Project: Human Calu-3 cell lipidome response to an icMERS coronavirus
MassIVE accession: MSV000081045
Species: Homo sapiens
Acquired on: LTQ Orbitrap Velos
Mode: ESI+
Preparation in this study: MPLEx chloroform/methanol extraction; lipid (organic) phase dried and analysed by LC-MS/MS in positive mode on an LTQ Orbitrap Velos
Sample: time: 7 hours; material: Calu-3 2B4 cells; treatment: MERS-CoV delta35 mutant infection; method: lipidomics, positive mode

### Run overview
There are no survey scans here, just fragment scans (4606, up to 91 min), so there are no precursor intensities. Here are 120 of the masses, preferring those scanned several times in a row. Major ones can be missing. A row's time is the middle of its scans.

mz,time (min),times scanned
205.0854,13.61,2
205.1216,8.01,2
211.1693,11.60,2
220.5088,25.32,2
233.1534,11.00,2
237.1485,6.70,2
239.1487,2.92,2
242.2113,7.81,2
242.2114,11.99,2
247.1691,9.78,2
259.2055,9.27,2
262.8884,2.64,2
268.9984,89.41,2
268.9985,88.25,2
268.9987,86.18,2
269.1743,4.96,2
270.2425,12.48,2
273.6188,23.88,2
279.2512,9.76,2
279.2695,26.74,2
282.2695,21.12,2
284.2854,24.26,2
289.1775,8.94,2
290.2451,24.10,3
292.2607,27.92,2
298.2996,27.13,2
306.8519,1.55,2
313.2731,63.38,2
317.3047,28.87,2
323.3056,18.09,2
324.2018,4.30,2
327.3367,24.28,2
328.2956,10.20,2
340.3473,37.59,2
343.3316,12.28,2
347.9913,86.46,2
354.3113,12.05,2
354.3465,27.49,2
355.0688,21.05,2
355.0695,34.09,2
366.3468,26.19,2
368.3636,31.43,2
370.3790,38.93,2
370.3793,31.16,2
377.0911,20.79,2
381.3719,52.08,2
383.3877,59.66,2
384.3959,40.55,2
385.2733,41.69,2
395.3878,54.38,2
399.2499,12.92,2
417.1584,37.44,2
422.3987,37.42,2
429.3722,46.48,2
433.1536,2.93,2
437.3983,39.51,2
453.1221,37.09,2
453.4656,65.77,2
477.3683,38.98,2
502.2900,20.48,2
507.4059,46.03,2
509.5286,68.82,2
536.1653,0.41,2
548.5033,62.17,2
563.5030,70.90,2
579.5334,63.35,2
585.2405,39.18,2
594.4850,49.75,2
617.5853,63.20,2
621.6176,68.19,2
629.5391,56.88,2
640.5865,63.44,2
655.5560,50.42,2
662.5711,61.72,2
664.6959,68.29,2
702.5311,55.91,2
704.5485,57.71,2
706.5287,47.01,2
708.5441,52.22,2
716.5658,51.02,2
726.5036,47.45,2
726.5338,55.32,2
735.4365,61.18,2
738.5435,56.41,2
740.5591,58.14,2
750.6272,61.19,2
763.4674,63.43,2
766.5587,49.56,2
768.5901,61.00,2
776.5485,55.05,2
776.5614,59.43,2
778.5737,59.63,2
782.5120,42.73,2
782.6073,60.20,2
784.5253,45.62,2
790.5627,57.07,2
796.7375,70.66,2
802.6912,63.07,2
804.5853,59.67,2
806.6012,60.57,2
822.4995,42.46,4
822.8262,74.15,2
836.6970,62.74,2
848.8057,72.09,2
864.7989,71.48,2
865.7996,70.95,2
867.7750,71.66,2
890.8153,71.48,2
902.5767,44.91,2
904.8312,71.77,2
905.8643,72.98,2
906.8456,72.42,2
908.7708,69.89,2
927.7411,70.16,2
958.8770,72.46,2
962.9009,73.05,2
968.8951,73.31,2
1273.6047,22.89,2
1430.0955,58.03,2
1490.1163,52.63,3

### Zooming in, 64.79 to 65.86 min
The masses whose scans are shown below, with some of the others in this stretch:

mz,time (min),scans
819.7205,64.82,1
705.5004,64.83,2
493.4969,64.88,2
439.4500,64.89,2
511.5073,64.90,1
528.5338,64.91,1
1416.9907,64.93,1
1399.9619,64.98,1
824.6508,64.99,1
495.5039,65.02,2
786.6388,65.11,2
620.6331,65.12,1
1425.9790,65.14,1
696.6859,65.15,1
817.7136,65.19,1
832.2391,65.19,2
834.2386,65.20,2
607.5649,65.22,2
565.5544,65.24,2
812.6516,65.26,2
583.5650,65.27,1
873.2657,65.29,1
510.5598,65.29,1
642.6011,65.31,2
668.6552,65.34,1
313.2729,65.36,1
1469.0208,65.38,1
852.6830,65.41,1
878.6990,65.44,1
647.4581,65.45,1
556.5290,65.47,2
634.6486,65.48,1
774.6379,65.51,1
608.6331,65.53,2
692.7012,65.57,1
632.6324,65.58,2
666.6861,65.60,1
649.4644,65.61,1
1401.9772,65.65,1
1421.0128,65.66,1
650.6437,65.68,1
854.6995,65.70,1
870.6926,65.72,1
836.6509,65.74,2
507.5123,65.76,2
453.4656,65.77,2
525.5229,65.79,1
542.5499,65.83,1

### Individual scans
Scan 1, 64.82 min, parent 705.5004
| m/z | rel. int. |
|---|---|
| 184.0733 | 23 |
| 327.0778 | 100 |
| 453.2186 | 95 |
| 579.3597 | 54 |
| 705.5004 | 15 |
Tentative composition C45H70O4P+.
Ranked candidates for C45H69O4P [M+H]+: tris(2-nonylphenyl) phosphate, CCCCCCCCCc1ccccc1OP(=O)(Oc1ccccc1CCCCCCCCC)Oc1ccccc1CCCCCCCCC (0.09) | tris[2-(7-methyloctyl)phenyl] phosphate, CC(C)CCCCCCc1ccccc1OP(=O)(Oc1ccccc1CCCCCCC(C)C)Oc1ccccc1CCCCCCC(C)C (0.07) | tris(4-nonylphenyl) phosphate, CCCCCCCCCc1ccc(OP(=O)(Oc2ccc(CCCCCCCCC)cc2)Oc2ccc(CCCCCCCCC)cc2)cc1 (0.07) | CCCCCCC(C)(C)c1ccc(OP(=O)(Oc2ccc(C(C)(C)CCCCCC)cc2)Oc2ccc(C(C)(C)CCCCCC)cc2)cc1 (in silico) (0.04) | not listed (0.73)
Assigned peaks: 327.0778: C18H16O4P+ | 453.2186: C27H34O4P+ | 579.3597: C36H52O4P+ | 705.5004: C45H70O4P+ precursor

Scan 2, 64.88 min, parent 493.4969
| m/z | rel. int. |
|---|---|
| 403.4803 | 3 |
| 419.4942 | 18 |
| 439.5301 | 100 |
Tentative composition C33H65O2+. This scan alone may not settle the call. Much of the strong signal is not assigned to this ion.

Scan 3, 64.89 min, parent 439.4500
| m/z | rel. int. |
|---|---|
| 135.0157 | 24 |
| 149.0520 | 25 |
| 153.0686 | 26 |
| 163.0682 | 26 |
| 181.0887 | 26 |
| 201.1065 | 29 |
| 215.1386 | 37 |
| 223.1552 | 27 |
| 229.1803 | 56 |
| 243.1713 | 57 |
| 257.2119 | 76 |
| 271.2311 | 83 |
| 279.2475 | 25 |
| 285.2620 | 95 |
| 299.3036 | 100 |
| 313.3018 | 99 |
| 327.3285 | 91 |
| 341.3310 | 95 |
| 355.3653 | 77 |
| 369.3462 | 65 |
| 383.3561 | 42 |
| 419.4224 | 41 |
Tentative composition C29H59O2+. This scan alone may not settle the call. Much of the strong signal is not assigned to this ion.

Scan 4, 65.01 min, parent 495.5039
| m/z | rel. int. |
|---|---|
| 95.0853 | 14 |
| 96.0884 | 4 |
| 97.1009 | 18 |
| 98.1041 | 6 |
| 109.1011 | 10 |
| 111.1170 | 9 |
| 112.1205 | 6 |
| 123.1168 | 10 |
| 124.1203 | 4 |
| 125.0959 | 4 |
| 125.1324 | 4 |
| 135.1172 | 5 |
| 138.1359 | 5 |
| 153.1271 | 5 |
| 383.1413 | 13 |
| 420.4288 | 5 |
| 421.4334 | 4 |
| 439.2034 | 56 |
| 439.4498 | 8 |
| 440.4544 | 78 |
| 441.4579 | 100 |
Small ions: 123.1168 C9H15+, 111.1170 C8H15+, 109.1011 C8H13+, 97.1009 C7H13+, 95.0853 C7H11+.

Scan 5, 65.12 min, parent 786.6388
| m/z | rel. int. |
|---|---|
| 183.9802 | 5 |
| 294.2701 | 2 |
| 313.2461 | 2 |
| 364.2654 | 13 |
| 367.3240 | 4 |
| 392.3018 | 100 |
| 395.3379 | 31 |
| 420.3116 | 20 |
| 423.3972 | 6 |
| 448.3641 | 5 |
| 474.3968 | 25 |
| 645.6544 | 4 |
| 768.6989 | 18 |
Tentative composition C45H89NO7P+. This scan alone may not settle the call.

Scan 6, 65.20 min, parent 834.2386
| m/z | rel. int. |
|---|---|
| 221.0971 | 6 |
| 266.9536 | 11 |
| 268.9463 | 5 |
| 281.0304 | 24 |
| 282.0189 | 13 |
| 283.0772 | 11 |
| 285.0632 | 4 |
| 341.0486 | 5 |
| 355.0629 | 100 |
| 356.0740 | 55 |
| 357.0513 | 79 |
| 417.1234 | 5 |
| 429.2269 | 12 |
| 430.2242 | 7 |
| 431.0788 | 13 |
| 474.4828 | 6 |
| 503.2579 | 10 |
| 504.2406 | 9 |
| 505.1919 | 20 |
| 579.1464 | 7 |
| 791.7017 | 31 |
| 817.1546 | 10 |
Likely siloxane background ion. This scan alone may not settle the call.

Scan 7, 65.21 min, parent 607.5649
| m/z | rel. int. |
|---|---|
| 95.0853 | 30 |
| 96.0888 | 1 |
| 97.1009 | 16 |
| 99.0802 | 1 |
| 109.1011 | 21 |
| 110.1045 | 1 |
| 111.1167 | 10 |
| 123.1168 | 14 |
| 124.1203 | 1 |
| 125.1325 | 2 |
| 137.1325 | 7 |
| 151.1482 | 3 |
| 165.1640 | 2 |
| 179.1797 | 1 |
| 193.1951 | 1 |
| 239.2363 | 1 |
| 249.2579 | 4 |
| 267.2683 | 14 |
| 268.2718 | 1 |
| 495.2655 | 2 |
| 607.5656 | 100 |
Composition C39H75O4+; not identified further. Class: Glycerolipids.
Assigned peaks: 95.0853: C7H11+ | 97.1009: C7H13+ | 109.1011: C8H13+ | 111.1167: C8H15+ | 123.1168: C9H15+ | 125.1325: C9H17+ | 137.1325: C10H17+ | 151.1482: C11H19+ | 165.1640: C12H21+ | 193.1951: C14H25+ | 249.2579: C18H33+ | 267.2683: C18H35O+ | 607.5656: C39H75O4+ precursor

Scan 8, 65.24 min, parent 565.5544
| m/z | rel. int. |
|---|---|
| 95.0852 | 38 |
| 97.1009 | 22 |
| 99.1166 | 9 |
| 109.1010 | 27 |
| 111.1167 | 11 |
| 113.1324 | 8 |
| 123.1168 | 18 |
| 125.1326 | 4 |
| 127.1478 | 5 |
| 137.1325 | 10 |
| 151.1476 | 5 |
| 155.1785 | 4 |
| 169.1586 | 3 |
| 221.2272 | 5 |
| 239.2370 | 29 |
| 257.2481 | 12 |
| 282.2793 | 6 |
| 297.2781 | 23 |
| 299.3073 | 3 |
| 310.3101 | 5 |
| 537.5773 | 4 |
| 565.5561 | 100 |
Tentative composition C37H73O3+. This ion alone may not settle the call.
Assigned peaks: 95.0852: C7H11+ | 97.1009: C7H13+ | 99.1166: C7H15+ | 109.1010: C8H13+ | 111.1167: C8H15+ | 113.1324: C8H17+ | 123.1168: C9H15+ | 125.1326: C9H17+ | 127.1478: C9H19+ | 137.1325: C10H17+ | 151.1476: C11H19+ | 155.1785: C11H23+ | 169.1586: C11H21O+ | 221.2272: C16H29+ | 239.2370: C16H31O+ | 257.2481: C16H33O2+ | 297.2781: C19H37O2+ | 565.5561: C37H73O3+ precursor

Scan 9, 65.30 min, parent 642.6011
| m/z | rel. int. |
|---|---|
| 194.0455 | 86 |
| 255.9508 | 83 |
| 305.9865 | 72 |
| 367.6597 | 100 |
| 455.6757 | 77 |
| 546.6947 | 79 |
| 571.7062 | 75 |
Likely inorganic or metal-containing ion.

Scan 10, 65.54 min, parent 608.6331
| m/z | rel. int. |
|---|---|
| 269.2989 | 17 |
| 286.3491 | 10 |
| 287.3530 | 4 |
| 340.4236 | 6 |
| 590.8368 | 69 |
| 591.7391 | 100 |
Tentative composition C40H82NO2+. Much of the strong signal is not assigned to this ion.

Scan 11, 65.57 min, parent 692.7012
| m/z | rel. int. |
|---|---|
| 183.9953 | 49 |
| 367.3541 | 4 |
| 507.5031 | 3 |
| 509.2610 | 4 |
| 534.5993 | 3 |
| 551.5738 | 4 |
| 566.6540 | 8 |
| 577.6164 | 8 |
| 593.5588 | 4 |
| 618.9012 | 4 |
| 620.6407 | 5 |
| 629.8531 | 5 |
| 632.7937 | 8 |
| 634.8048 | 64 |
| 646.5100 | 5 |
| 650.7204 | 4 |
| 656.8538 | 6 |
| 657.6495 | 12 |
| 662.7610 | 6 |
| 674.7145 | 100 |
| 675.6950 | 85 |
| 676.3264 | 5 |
Likely inorganic or metal-containing ion.

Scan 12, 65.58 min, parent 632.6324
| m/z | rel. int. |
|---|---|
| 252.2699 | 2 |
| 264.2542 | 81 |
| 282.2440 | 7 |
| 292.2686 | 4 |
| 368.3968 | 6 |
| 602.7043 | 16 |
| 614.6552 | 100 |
Composition C42H82NO2+; not identified further. This scan alone may not settle the call. Much of the strong signal is not assigned to this ion.

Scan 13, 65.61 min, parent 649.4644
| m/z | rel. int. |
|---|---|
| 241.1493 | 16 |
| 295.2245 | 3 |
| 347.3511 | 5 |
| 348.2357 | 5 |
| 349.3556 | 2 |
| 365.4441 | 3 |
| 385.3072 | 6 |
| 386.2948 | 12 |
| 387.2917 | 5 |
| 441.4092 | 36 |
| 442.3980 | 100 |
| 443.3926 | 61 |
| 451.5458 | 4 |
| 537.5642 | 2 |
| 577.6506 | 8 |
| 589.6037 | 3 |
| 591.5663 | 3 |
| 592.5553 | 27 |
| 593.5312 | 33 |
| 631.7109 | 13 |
Tentative composition C42H64O3P+. What was isolated is the M+2 isotope of that ion.

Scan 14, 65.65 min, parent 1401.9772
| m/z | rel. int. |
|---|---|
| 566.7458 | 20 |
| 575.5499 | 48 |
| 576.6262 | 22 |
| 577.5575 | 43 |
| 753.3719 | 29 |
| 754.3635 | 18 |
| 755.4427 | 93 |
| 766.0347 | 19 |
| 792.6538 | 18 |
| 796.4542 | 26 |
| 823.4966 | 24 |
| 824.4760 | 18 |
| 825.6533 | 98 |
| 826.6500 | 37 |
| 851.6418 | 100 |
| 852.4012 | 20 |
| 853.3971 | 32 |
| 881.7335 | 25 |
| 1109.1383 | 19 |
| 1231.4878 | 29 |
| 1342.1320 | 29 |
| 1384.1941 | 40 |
Tentative composition C77H143O17P2+. This ion alone may not settle the call. Much of the strong signal is not assigned to this ion.

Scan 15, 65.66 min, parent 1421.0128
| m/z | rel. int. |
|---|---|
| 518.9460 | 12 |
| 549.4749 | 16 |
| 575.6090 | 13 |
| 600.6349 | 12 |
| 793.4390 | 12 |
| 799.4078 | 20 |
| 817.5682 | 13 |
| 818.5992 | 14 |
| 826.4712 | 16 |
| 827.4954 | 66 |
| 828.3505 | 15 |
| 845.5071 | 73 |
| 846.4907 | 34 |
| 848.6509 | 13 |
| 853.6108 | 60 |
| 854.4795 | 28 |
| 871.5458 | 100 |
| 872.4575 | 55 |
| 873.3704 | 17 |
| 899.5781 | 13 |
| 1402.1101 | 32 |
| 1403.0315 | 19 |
Tentative composition C77H146NO17P2+. What was isolated is the M+2 isotope of that ion.

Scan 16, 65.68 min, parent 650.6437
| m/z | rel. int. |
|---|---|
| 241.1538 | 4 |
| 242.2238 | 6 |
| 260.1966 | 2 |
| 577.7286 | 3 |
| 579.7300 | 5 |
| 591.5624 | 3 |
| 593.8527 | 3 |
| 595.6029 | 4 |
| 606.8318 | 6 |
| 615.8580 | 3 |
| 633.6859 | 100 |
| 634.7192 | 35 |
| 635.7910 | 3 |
Tentative composition C42H84NO3+.

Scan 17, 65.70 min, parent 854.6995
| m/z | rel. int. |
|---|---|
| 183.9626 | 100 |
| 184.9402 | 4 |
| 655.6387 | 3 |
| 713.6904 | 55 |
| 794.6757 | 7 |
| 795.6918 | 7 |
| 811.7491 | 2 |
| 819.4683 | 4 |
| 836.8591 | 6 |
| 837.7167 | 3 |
Tentative composition C50H97NO7P+. This scan alone may not settle the call.

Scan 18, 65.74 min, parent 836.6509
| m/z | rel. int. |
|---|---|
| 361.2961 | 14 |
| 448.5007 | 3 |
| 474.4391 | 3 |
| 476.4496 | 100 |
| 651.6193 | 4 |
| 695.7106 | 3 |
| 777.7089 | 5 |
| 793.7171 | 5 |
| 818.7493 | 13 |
Composition C49H91NO7P+; not identified further. Class: Glycerophospholipids. This scan alone may not settle the call.

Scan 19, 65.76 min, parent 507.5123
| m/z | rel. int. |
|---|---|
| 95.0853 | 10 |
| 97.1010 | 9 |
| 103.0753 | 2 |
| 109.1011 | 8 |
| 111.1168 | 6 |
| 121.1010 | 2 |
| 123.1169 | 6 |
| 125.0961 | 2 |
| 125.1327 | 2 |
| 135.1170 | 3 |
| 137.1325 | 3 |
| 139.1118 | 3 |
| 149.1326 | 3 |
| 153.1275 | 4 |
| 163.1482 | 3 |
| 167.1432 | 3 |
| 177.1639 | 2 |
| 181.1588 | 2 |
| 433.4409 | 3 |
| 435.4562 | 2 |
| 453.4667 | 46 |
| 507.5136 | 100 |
Tentative composition C34H67O2+.
Assigned peaks: 95.0853: C7H11+ | 97.1010: C7H13+ | 103.0753: C5H11O2+ | 109.1011: C8H13+ | 111.1168: C8H15+ | 121.1010: C9H13+ | 123.1169: C9H15+ | 125.0961: C8H13O+ | 125.1327: C9H17+ | 135.1170: C10H15+ | 137.1325: C10H17+ | 139.1118: C9H15O+ | 149.1326: C11H17+ | 153.1275: C10H17O+ | 163.1482: C12H19+ | 167.1432: C11H19O+ | 177.1639: C13H21+ | 181.1588: C12H21O+ | 433.4409: C30H57O+ | 453.4667: C30H61O2+ | 507.5136: C34H67O2+ precursor

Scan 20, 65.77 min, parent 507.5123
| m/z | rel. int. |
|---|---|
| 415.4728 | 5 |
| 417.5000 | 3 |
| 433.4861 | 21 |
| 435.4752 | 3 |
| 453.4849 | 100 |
Tentative composition C34H67O2+. This scan alone may not settle the call.

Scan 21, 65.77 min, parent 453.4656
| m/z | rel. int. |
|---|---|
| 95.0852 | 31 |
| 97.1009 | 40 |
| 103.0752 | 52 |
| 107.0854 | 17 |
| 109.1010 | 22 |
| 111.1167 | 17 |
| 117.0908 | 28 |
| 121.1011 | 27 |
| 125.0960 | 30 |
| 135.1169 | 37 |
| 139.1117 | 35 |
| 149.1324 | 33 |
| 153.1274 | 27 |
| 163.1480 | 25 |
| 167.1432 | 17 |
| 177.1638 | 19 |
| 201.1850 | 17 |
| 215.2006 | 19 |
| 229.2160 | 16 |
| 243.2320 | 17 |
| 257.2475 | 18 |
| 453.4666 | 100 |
Tentatively methyl nonacosanoate, CCCCCCCCCCCCCCCCCCCCCCCCCCCCC(=O)OC or a related isomer (C30H60O2, [M+H]+). Class: Fatty Acyls.
Ranked candidates for C30H60O2 [M+H]+: methyl nonacosanoate, CCCCCCCCCCCCCCCCCCCCCCCCCCCCC(=O)OC (0.37) | ethyl octacosanoate, CCCCCCCCCCCCCCCCCCCCCCCCCCCC(=O)OCC (0.06) | Octyl docosanoate, CCCCCCCCCCCCCCCCCCCCCC(=O)OCCCCCCCC (0.04) | not listed (0.53)
Assigned peaks: 95.0852: C7H11+ | 97.1009: C7H13+ | 103.0752: C5H11O2+ | 107.0854: C8H11+ | 109.1010: C8H13+ | 111.1167: C8H15+ | 117.0908: C6H13O2+ | 121.1011: C9H13+ | 125.0960: C8H13O+ | 135.1169: C10H15+ | 139.1117: C9H15O+ | 149.1324: C11H17+ | 153.1274: C10H17O+ | 163.1480: C12H19+ | 167.1432: C11H19O+ | 177.1638: C13H21+ | 201.1850: C12H25O2+ | 215.2006: C13H27O2+ | 229.2160: C14H29O2+ | 243.2320: C15H31O2+ | 257.2475: C16H33O2+ | 453.4666: C30H61O2+ precursor

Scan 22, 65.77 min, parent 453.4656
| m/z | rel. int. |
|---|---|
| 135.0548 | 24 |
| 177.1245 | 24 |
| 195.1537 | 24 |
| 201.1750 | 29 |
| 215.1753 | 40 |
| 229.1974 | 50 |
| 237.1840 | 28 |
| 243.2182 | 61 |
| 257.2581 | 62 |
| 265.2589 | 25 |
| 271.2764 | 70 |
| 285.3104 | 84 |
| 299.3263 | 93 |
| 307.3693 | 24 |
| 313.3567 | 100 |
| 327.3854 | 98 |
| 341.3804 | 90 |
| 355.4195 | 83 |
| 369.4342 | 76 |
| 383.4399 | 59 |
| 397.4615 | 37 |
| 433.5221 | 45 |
Tentative composition C30H61O2+. Much of the strong signal is not assigned to this ion.

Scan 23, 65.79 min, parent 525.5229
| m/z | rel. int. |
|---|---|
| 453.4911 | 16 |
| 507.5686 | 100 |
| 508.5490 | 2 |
Tentative composition C34H69O3+. This ion alone may not settle the call. Much of the strong signal is not assigned to this ion.

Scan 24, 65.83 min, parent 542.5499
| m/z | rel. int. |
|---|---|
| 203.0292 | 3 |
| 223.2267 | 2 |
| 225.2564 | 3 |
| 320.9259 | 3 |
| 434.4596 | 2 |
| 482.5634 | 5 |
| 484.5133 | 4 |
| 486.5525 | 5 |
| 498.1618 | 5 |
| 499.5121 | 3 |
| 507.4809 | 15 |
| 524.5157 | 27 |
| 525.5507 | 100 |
Tentative composition C34H72NO3+. This scan alone may not settle the call.

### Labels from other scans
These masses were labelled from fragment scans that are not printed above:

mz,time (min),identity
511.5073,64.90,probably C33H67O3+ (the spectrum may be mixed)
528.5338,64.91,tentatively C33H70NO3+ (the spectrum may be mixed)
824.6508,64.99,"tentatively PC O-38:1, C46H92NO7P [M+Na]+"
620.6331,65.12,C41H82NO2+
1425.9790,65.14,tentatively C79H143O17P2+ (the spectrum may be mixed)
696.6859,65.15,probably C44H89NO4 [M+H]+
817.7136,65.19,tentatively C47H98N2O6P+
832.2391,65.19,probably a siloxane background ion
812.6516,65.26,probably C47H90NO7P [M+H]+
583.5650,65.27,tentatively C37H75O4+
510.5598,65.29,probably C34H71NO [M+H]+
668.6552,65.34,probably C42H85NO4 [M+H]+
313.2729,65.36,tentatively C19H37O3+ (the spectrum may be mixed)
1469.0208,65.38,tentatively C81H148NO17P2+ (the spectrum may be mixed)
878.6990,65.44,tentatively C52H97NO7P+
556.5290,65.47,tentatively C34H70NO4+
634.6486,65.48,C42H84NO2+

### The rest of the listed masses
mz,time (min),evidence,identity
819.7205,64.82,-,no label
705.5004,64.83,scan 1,tentatively C45H70O4P+
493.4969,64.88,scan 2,tentatively C33H65O2+ (the spectrum may be mixed)
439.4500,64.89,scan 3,tentatively C29H59O2+ (the spectrum may be mixed)
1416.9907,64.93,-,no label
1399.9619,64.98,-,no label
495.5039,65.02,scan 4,no label
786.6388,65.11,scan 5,tentatively C45H89NO7P+
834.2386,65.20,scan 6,probably a siloxane background ion
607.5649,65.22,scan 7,C39H75O4+
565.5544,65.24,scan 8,tentatively C37H73O3+
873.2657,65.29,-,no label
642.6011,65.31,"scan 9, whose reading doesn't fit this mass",no label
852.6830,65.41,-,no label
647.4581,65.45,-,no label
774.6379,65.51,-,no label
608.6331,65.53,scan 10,tentatively C40H82NO2+ (the spectrum may be mixed)
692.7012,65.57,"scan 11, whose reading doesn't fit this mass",no label
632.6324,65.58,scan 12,probably C42H82NO2+ (the spectrum may be mixed)
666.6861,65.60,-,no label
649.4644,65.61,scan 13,perhaps an isotope peak of C42H64O3P+
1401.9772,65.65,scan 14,tentatively C77H143O17P2+ (the spectrum may be mixed)
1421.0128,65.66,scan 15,perhaps an isotope peak of C77H146NO17P2+
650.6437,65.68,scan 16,tentatively C42H84NO3+
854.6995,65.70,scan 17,tentatively C50H97NO7P+
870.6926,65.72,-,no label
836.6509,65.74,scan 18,probably C49H91NO7P+
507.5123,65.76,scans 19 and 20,tentatively C34H67O2+
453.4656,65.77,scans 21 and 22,"tentatively methyl nonacosanoate or an isomer, C30H60O2 [M+H]+"
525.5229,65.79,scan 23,tentatively C34H69O3+ (the spectrum may be mixed)
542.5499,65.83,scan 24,tentatively C34H72NO3+